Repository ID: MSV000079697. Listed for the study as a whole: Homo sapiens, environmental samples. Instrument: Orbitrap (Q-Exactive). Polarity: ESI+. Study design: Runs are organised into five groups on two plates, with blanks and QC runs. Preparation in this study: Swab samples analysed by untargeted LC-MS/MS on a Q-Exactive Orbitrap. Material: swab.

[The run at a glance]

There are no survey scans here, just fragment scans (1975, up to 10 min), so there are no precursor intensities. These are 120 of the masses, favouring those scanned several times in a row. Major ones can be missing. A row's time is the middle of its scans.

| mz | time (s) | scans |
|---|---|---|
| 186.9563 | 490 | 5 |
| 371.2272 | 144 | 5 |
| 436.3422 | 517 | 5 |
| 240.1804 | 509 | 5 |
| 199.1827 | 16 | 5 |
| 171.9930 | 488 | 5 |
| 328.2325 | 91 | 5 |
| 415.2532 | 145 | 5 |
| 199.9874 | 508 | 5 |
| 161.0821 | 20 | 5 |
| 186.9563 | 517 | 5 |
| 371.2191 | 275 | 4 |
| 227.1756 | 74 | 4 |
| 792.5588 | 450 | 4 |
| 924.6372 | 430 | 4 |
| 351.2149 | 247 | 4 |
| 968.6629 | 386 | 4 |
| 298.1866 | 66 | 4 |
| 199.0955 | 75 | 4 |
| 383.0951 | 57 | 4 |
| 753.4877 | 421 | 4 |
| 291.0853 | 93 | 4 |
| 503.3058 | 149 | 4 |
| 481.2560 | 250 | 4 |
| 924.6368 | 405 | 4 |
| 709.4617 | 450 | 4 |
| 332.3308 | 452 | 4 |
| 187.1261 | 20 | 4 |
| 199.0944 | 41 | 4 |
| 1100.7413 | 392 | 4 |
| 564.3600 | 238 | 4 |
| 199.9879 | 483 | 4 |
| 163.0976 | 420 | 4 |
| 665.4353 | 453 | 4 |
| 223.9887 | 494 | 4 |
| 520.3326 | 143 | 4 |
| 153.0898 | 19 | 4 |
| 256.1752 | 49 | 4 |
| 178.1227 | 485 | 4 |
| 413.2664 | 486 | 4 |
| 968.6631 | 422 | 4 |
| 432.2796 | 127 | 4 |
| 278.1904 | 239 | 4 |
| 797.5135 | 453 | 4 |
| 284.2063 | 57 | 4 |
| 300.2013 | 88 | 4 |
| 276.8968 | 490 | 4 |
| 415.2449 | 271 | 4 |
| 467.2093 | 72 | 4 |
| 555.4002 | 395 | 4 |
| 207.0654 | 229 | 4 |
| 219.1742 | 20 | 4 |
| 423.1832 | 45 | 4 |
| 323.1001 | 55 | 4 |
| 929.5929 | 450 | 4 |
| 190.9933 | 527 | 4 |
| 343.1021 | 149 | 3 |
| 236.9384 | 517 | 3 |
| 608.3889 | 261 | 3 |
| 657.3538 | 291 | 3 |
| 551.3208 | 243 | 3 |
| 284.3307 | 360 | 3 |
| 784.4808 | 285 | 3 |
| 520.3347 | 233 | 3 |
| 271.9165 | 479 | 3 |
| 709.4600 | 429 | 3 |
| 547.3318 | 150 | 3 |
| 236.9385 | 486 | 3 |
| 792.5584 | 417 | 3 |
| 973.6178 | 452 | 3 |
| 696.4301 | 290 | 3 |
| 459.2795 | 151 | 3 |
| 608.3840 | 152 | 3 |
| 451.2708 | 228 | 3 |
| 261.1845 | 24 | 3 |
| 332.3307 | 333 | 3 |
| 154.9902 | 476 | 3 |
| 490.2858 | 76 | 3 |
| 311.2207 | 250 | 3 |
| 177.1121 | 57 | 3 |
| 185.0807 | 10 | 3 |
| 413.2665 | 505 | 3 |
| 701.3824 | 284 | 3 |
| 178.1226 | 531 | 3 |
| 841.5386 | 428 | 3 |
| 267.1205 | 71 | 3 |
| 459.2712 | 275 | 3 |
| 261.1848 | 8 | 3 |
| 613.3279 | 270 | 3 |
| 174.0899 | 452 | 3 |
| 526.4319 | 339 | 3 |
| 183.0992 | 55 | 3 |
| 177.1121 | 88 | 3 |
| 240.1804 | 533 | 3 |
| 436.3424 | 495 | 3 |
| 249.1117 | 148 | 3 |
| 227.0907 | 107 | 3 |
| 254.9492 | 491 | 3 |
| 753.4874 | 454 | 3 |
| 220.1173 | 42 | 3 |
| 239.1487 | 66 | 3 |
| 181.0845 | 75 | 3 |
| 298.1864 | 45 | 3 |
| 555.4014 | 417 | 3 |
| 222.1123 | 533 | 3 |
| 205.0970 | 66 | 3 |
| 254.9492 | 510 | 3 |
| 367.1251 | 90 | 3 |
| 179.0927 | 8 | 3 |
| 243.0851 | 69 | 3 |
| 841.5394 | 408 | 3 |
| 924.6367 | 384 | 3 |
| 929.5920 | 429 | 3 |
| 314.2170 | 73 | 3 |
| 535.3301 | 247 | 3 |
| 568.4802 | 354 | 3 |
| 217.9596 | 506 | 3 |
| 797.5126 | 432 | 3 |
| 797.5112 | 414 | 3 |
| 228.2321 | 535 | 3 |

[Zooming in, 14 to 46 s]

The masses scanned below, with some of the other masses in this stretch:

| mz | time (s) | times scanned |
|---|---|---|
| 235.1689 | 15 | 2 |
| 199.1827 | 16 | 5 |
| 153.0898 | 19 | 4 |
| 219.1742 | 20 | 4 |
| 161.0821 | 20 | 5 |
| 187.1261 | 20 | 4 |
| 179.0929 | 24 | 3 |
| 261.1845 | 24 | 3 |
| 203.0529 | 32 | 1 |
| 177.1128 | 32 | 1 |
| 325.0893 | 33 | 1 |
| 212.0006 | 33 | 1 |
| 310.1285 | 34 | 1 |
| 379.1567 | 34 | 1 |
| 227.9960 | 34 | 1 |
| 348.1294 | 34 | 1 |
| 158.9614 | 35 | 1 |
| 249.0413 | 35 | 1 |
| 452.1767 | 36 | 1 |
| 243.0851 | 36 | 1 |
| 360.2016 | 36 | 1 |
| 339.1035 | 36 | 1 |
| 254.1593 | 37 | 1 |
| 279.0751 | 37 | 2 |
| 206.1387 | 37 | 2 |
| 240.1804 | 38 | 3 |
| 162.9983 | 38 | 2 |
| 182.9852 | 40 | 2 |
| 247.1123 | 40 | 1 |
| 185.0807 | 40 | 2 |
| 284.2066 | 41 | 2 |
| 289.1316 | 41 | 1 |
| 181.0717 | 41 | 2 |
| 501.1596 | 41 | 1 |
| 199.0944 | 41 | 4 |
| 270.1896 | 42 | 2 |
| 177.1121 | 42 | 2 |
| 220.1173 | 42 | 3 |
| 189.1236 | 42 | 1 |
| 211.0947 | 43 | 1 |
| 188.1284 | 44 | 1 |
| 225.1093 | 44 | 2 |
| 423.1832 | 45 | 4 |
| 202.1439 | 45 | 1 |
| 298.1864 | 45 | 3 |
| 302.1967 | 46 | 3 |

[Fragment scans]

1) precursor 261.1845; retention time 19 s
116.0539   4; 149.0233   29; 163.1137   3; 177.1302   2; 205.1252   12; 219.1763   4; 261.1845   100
Best ion formula, uncertain: C17H25O2+. This scan alone may not settle the call.

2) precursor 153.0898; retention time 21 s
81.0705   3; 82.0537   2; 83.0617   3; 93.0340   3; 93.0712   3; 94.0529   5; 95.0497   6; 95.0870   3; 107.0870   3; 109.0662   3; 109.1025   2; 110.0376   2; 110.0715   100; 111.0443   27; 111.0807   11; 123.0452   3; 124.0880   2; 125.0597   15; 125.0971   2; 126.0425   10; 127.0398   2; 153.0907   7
Losses from the precursor: C2H4 to 125.0597, C3H6 to 111.0443. Fragment formulas: 125.0597 C7H9O2+, 111.0443 C6H7O2+. C9H13O2+; most likely C9H12O2 as [M+H]+. No structure assigned.

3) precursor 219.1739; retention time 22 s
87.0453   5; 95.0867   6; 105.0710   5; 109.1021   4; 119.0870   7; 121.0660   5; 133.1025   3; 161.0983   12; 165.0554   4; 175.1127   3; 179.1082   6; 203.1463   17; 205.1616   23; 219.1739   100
Fragments: 175.1127 C12H15O+, 109.1021 C8H13+. The ion is C15H23O+.

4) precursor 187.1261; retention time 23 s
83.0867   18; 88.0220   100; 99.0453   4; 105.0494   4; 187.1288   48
[M+H]+ of C9H18N2S, probably 3-cyclohexyl-1,1-dimethylthiourea, CN(C)C(=S)NC1CCCCC1. Estimated probability 0.75.
Structure candidates for C9H18N2S [M+H]+, most likely first:
  3-cyclohexyl-1,1-dimethylthiourea, CN(C)C(=S)NC1CCCCC1: 75%
  other: 25%

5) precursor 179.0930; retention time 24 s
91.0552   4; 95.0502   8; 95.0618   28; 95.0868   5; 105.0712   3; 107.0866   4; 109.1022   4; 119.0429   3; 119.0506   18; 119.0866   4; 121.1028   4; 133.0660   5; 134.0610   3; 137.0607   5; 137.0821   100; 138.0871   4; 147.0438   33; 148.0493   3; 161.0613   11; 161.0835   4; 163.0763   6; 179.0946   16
Losses from the precursor: C2H2O to 137.0821. Best ion formula, uncertain: C8H11N4O+. This scan alone may not settle the call. Estimated probability 0.78.

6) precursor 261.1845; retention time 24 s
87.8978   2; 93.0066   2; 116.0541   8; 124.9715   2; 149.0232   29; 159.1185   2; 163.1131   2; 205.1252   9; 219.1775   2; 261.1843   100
Best ion formula, uncertain: C17H25O2+. This scan alone may not settle the call.

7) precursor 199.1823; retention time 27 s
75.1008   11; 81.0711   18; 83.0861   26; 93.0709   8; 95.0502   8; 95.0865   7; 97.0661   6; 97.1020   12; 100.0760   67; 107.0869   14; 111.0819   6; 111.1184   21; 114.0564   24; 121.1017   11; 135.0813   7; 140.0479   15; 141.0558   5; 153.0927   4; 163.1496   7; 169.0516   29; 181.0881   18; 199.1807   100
Reads as inorganic or metal-containing ion. This scan alone may not settle the call. Estimated probability 0.54.

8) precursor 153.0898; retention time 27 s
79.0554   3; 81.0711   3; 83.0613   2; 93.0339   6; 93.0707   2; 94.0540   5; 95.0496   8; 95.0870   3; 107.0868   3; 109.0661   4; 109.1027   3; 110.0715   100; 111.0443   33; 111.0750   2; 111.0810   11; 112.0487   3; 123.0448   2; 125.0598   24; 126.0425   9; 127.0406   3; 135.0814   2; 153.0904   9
Losses from the precursor: C2H4 to 125.0598, C3H6 to 111.0443. Assigned ions: 125.0598 C7H9O2+, 111.0810 C7H11O+, 111.0443 C6H7O2+, 95.0496 C6H7O+, 93.0339 C6H5O+. C9H13O2+; most likely C9H12O2 as [M+H]+. No structure assigned.

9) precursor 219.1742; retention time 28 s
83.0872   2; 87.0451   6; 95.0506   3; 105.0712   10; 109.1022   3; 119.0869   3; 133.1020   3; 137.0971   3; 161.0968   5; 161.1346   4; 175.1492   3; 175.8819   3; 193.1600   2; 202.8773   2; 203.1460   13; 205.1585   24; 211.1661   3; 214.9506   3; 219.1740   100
Fragments: 205.1585 C14H21O+, 161.0968 C11H13O+. Best ion formula, uncertain: C15H23O+.

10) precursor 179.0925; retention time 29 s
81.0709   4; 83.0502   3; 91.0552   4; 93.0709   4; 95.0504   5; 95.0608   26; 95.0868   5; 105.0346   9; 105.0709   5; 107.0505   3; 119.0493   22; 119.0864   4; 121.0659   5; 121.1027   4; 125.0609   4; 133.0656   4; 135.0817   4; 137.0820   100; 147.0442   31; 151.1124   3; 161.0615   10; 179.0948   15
Losses from the precursor: C2H2O to 137.0820. Best ion formula, uncertain: C8H11N4O+. This scan alone may not settle the call. Estimated probability 0.78.

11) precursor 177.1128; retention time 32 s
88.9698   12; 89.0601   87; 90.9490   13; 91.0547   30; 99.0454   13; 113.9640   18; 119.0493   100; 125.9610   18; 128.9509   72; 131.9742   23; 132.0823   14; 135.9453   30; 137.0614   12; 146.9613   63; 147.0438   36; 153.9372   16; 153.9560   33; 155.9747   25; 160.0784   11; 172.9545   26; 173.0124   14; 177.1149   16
Best ion formula, uncertain: C8H17O4+. This scan alone may not settle the call. Some main peaks are unassigned, so the spectrum may be mixed.

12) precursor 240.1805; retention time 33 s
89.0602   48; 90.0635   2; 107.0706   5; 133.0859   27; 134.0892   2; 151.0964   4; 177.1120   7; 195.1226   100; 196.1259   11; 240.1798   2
Losses from the precursor: C2H7N to 195.1226. Assigned ions: 195.1226 C8H19O5+, 151.0964 C6H15O4+, 107.0706 C4H11O3+, 89.0602 C4H9O2+. [M+NH4]+ of C10H22O5, probably 3,6,9,12-Tetraoxatetradecan-1-ol, CCOCCOCCOCCOCCO. Estimated probability 0.73. Likely class: Organooxygen compounds.
Structure candidates for C10H22O5 [M+NH4]+, most likely first:
  3,6,9,12-Tetraoxatetradecan-1-ol, CCOCCOCCOCCOCCO: 73%
  other: 27%

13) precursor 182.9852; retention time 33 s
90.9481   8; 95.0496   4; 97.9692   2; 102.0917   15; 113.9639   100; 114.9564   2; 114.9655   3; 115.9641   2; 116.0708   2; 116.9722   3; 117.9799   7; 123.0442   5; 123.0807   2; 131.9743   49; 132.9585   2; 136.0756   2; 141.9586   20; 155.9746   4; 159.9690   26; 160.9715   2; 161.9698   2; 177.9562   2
Reads as inorganic or metal-containing ion. Estimated probability 0.80.

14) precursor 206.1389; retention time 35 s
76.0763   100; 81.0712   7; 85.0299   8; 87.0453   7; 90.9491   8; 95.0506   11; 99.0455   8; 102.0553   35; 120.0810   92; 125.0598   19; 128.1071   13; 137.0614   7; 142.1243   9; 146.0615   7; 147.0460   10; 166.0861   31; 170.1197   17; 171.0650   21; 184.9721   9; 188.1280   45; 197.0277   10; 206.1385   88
Losses from the precursor: H2O to 188.1280. [M+H]+ of C9H19NO4; best candidate, uncertain: Dexpanthenol, CC(C)(CO)C(O)C(=O)NCCCO. This scan alone may not settle the call. Estimated probability 0.66.
Structure candidates for C9H19NO4 [M+H]+, most likely first:
  Dexpanthenol, CC(C)(CO)C(O)C(=O)NCCCO: 66%
  other: 34%

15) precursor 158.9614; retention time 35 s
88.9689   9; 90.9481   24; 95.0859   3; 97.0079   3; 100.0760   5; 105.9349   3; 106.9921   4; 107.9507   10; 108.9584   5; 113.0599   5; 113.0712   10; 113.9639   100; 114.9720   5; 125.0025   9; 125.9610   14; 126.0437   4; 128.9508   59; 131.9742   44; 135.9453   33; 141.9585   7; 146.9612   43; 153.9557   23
Reads as salt cluster ion. Estimated probability 0.80.

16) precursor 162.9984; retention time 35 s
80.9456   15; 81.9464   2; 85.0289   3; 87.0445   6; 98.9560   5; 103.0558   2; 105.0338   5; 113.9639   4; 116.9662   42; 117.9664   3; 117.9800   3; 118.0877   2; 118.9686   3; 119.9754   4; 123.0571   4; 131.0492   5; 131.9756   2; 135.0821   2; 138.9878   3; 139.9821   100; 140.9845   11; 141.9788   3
Reads as inorganic or metal-containing ion. Estimated probability 0.80.

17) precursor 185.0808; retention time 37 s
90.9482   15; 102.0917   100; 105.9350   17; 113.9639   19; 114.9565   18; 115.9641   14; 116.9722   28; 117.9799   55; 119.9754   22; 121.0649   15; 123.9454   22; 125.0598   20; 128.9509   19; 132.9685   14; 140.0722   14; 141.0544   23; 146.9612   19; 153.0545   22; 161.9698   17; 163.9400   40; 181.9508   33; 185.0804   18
Losses from the precursor: CH4O to 153.0545, C2H4O2 to 125.0598, CH2O2 + H2O to 121.0649. The ion is C9H13O4+. This scan alone may not settle the call. Some main peaks are unassigned, so the spectrum may be mixed.

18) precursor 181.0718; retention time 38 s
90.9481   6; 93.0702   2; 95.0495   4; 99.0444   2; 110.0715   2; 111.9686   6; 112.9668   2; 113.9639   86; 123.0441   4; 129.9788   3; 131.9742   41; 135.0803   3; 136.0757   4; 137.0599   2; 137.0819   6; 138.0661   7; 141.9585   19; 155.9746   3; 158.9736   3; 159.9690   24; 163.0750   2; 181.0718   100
Fragments: 138.0661 C6H8N3O+, 137.0819 C6H9N4+. Best ion formula, uncertain: C7H9N4O2+. Some main peaks are unassigned, so the spectrum may be mixed.

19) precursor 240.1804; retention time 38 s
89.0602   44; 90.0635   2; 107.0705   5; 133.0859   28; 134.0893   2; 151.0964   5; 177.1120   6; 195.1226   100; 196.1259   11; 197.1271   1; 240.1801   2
Losses from the precursor: C2H7N to 195.1226. Assigned product ions: 195.1226 C8H19O5+, 151.0964 C6H15O4+, 107.0705 C4H11O3+, 89.0602 C4H9O2+. [M+NH4]+ of C10H22O5, probably 3,6,9,12-Tetraoxatetradecan-1-ol, CCOCCOCCOCCOCCO. Estimated probability 0.73. Likely class: Organooxygen compounds.
Structure candidates for C10H22O5 [M+NH4]+, most likely first:
  3,6,9,12-Tetraoxatetradecan-1-ol, CCOCCOCCOCCOCCO: 73%
  other: 27%

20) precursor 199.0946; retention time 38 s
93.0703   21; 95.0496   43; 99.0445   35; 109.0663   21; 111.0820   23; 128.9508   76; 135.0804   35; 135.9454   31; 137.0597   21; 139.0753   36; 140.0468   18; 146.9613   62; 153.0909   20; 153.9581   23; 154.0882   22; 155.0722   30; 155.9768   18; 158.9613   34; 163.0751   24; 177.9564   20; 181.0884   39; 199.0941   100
The ion is C8H16NaO4+. This ion alone may not settle the call. Some main peaks are unassigned, so the spectrum may be mixed.

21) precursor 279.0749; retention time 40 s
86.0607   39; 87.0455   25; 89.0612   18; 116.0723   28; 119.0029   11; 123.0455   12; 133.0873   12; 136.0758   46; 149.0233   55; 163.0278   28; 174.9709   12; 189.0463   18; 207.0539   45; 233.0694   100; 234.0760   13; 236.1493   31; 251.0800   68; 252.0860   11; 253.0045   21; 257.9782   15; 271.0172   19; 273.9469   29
Losses from the precursor: CO to 251.0800, CH2O2 to 233.0694. Low-mass fragments fit 136.0758 C8H10NO+, 86.0607 C4H8NO+. Commonly read as 136.0758 (tyrosine immonium), though other structures fit.

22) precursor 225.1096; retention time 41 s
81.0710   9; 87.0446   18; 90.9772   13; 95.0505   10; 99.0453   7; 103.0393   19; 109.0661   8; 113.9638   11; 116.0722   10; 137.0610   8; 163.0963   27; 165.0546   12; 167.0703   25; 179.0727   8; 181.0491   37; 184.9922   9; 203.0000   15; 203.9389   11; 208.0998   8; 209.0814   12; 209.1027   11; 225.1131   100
Fragments: 181.0491 C9H9O4+, 167.0703 C9H11O3+, 103.0393 C4H7O3+, 87.0446 C4H7O2+. Best ion formula, uncertain: C12H17O4+.

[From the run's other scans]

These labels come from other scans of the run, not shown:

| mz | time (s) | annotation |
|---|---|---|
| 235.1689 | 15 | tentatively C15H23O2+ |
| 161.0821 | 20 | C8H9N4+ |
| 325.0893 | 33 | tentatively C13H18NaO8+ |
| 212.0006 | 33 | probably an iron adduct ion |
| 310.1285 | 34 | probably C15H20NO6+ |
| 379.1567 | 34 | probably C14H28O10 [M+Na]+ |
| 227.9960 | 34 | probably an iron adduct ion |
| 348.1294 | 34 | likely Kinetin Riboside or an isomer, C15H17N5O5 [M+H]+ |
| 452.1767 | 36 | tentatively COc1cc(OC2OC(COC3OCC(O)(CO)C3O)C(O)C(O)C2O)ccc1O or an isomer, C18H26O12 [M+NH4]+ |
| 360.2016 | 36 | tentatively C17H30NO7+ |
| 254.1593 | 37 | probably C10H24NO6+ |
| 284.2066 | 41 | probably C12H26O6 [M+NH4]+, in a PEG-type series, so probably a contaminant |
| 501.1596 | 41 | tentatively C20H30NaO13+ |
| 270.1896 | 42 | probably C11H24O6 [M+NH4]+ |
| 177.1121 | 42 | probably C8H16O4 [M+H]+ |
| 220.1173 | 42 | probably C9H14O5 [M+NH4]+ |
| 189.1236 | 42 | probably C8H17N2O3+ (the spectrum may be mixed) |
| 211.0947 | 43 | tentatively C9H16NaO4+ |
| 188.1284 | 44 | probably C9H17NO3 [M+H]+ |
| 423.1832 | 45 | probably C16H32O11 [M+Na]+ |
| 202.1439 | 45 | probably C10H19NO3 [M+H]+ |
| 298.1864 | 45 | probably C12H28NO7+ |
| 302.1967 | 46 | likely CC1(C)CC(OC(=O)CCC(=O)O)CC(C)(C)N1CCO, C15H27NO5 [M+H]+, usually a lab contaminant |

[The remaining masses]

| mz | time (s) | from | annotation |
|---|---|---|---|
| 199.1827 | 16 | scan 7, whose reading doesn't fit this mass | unknown |
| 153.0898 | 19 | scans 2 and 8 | probably C9H12O2 [M+H]+ |
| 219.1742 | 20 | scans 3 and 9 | probably C15H23O+ |
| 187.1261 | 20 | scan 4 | likely 3-cyclohexyl-1,1-dimethylthiourea, C9H18N2S [M+H]+ |
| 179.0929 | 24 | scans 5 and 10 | tentatively C8H11N4O+ |
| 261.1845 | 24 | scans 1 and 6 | tentatively C17H25O2+ |
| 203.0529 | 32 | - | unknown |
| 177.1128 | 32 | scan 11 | tentatively C8H17O4+ (the spectrum may be mixed) |
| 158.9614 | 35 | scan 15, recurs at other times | probably a salt cluster ion (perhaps background, or a peak's tail) |
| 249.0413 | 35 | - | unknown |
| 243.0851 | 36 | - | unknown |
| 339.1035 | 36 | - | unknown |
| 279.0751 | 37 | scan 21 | unknown |
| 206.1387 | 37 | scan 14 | tentatively Dexpanthenol, C9H19NO4 [M+H]+ |
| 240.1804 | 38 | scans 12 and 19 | likely 3,6,9,12-Tetraoxatetradecan-1-ol, C10H22O5 [M+NH4]+, usually a lab contaminant |
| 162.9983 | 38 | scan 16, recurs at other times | probably an inorganic or metal-containing ion (perhaps background, or a peak's tail) |
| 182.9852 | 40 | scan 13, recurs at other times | probably an inorganic or metal-containing ion (perhaps background, or a peak's tail) |
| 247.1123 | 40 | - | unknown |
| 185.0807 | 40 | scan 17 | probably C9H13O4+ (the spectrum may be mixed) |
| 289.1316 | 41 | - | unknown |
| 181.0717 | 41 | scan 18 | tentatively C7H9N4O2+ (the spectrum may be mixed) |
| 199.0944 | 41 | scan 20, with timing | probably [M+Na]+ of the molecule that gives 177.1121 (C8H16O4) |
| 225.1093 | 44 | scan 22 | tentatively C12H17O4+ |

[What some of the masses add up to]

- At 42 s, 2 masses probably come from one molecule, C8H16O4: 177.1121 [M+H]+ and 199.0944 [M+Na]+.